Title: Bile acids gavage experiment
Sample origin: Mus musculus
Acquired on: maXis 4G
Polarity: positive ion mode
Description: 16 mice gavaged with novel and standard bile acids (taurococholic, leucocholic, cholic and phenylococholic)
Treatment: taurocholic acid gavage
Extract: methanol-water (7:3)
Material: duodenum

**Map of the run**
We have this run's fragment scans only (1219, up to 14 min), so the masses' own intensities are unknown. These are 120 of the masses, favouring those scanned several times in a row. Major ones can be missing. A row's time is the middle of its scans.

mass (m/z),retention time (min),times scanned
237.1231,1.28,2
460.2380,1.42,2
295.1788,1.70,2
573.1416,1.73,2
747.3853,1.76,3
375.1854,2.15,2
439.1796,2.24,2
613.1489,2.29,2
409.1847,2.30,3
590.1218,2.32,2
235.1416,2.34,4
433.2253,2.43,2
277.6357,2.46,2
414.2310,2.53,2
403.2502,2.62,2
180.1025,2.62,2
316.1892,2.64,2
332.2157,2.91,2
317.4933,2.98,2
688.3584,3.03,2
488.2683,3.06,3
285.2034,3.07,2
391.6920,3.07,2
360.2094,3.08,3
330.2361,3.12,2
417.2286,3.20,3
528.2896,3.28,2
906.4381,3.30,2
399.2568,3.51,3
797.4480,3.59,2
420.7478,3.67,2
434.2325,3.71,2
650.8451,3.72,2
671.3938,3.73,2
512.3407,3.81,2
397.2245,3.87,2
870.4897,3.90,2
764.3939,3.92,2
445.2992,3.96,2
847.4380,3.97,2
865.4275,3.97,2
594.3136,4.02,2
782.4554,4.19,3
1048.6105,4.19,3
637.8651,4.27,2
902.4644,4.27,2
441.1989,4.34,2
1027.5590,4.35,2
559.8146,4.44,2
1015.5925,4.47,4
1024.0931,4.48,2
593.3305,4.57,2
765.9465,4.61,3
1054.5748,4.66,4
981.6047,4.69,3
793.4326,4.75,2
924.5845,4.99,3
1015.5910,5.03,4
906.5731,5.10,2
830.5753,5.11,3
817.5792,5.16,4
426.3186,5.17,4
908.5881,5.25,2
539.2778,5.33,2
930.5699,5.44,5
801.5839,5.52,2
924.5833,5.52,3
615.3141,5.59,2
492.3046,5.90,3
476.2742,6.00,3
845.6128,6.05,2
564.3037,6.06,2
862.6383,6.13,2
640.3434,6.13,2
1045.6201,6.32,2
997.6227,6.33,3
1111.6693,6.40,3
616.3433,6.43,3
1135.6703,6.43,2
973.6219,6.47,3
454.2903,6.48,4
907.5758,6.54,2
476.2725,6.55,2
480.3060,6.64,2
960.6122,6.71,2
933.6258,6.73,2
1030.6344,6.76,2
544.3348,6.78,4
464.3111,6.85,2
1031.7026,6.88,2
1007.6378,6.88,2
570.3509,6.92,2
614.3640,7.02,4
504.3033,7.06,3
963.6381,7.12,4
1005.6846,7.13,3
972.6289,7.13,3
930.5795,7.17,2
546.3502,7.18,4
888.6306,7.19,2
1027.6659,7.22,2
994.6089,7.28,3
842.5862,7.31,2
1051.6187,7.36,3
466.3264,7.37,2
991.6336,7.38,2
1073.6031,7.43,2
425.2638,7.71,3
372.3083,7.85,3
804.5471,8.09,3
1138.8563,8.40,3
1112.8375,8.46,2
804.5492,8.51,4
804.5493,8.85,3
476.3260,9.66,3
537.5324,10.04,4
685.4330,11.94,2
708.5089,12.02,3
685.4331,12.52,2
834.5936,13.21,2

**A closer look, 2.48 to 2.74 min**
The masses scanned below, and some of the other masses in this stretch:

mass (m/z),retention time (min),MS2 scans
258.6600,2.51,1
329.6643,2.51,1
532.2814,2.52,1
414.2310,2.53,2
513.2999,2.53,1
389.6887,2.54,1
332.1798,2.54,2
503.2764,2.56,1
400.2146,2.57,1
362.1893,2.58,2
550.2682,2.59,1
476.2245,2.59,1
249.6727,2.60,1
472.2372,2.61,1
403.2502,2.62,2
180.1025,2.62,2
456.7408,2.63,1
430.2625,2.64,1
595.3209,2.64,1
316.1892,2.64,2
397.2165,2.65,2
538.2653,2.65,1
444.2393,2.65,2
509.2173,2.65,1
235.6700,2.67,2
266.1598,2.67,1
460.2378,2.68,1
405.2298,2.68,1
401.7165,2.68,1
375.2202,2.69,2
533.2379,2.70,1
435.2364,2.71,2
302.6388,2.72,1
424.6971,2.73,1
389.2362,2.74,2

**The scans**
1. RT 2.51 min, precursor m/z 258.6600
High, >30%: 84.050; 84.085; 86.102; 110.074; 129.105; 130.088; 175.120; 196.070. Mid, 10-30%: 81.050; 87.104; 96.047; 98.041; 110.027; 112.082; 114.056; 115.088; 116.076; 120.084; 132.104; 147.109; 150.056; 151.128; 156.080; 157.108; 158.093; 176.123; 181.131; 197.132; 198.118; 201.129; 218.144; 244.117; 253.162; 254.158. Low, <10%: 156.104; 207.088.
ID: Not annotated.

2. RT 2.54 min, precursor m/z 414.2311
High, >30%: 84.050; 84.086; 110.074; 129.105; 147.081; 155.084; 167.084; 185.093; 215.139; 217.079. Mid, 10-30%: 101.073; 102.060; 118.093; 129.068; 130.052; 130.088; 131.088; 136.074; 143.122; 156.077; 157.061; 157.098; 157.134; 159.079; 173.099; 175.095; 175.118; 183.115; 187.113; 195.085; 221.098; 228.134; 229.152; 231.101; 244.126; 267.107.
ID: Best ion formula, uncertain: C18H32N5O6+. This scan alone may not settle the call.

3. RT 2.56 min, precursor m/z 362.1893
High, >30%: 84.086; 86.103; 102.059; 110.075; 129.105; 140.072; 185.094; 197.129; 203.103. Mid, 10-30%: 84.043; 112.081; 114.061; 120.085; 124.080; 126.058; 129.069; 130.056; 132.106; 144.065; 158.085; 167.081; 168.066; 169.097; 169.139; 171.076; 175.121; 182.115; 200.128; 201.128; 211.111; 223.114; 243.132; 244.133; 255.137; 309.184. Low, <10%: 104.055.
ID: The ion is C15H28N3O7+. This scan alone may not settle the call. Some main peaks are unassigned, so the spectrum may be mixed.

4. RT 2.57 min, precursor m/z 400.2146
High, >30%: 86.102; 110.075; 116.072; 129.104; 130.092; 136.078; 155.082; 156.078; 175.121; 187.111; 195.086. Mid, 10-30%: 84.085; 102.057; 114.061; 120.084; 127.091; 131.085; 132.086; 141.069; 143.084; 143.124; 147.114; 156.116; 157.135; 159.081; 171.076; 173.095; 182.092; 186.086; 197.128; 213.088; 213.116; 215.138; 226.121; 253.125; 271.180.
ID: Fragments with one fitting formula: 171.076 C7H11N2O3+, 157.135 C8H17N2O+, 131.085 C10H11+.

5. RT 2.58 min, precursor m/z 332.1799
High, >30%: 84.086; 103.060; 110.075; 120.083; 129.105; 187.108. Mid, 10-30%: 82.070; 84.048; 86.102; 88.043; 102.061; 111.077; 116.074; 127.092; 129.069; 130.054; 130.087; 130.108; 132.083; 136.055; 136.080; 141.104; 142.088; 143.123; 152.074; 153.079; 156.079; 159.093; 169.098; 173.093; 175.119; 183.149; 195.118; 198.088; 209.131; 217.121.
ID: Best ion formula, uncertain: C14H26N3O6+. This spectrum alone may not be enough to confirm it. Some main peaks are unassigned, so the spectrum may be mixed.

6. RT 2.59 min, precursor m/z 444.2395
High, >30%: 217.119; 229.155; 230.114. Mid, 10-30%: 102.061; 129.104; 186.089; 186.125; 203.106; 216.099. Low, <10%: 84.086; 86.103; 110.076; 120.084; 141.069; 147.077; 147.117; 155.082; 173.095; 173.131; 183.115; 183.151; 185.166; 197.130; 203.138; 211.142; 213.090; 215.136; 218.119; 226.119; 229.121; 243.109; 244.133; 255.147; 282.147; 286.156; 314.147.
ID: Fragments with one fitting formula: 155.082 C7H11N2O2+, 147.117 C11H15+.

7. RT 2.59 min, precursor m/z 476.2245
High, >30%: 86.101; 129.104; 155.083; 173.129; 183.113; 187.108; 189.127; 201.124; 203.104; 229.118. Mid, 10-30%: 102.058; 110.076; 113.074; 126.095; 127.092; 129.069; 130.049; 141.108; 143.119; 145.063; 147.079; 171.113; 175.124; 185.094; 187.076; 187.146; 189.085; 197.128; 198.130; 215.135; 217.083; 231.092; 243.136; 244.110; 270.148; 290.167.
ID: Fragments with one fitting formula: 173.129 C8H17N2O2+, 143.119 C7H15N2O+.

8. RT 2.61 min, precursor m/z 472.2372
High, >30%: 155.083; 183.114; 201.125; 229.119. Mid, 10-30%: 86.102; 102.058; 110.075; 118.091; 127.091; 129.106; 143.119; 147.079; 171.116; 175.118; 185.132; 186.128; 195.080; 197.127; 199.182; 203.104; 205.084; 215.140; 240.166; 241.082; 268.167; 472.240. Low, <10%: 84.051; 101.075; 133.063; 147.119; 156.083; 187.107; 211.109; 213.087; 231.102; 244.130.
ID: Fragments with one fitting formula: 143.119 C7H15N2O+.

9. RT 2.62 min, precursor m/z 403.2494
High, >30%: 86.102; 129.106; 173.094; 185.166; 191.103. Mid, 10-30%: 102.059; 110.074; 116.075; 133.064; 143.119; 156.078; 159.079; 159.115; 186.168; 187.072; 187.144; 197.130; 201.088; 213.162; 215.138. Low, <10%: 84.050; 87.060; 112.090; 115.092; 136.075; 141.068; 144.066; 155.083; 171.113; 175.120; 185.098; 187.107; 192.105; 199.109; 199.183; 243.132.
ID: Fragments with one fitting formula: 144.066 C6H10NO3+, 143.119 C7H15N2O+.

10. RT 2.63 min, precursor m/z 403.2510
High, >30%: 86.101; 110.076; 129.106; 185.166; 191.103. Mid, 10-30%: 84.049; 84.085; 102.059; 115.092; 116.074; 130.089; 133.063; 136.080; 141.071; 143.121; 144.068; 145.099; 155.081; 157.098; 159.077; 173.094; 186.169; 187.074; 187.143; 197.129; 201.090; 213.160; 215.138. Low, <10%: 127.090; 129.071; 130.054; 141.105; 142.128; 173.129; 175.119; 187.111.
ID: Fragments with one fitting formula: 173.129 C8H17N2O2+, 157.098 C7H13N2O2+, 141.071 C11H9+, 129.071 C10H9+.

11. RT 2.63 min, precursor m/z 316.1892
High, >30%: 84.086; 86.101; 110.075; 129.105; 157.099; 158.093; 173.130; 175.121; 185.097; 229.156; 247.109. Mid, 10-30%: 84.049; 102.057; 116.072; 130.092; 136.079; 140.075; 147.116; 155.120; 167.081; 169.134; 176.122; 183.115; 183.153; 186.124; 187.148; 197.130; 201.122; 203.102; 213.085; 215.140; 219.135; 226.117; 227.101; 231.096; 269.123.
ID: Best ion formula, uncertain: C19H26NO3+. This spectrum alone may not be enough to confirm it. Some main peaks are unassigned, so the spectrum may be mixed.

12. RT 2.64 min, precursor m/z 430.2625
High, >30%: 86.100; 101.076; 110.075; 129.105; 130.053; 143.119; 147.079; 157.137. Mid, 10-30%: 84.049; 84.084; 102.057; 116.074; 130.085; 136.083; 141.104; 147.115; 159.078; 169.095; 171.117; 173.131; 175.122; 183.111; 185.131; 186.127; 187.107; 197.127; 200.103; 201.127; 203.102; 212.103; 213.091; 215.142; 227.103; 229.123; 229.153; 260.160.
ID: Fragments with one fitting formula: 171.117 C13H15+.

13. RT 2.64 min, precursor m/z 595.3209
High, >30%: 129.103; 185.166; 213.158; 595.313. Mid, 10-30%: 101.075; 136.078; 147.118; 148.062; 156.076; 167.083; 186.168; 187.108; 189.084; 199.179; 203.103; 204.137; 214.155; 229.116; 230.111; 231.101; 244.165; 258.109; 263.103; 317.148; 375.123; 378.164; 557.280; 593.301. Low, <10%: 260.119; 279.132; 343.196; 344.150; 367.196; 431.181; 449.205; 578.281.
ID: Fragments with one fitting formula: 147.118 C11H15+, 129.103 C6H13N2O+.

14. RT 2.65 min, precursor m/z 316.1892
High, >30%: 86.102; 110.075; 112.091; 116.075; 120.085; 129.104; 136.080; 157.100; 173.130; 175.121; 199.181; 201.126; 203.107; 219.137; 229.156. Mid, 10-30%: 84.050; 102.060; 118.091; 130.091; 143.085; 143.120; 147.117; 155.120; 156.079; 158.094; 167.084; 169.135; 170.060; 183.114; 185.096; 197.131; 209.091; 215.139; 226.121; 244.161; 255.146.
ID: Best ion formula, uncertain: C19H26NO3+. This spectrum alone may not be enough to confirm it. Some main peaks are unassigned, so the spectrum may be mixed.

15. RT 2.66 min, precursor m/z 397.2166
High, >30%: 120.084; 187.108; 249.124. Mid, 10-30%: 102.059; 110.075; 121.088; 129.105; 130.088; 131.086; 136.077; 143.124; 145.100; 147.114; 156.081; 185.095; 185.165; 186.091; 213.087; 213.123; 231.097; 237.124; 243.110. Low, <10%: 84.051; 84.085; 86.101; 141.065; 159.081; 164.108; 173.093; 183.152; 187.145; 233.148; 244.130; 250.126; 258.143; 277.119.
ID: Fragments with one fitting formula: 164.108 C10H14NO+, 156.081 C11H10N+, 131.086 C10H11+.

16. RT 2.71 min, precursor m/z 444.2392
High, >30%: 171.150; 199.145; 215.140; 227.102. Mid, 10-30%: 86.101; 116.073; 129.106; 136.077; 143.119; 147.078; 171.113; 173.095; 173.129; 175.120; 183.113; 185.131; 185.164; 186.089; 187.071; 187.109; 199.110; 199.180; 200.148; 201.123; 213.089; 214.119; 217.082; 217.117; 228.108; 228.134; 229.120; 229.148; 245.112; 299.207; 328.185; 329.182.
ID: Fragments with one fitting formula: 173.129 C8H17N2O2+, 171.150 C9H19N2O+, 143.119 C7H15N2O+.

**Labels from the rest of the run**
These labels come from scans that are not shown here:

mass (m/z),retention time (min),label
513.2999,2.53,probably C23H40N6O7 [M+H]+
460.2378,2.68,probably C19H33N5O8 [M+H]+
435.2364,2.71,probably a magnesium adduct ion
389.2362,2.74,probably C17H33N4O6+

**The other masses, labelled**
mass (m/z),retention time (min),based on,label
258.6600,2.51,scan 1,no label
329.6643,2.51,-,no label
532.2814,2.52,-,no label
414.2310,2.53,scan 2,tentatively C18H32N5O6+
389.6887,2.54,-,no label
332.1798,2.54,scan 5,tentatively C14H26N3O6+ (the spectrum may be mixed)
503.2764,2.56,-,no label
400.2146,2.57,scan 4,no label
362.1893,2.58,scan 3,probably C15H28N3O7+ (the spectrum may be mixed)
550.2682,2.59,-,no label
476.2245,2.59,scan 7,no label
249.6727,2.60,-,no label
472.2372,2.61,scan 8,no label
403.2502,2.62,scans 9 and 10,no label
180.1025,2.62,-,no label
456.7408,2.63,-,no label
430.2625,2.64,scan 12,no label
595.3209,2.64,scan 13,no label
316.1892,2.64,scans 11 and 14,tentatively C19H26NO3+ (the spectrum may be mixed)
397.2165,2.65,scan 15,no label
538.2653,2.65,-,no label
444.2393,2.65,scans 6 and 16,no label
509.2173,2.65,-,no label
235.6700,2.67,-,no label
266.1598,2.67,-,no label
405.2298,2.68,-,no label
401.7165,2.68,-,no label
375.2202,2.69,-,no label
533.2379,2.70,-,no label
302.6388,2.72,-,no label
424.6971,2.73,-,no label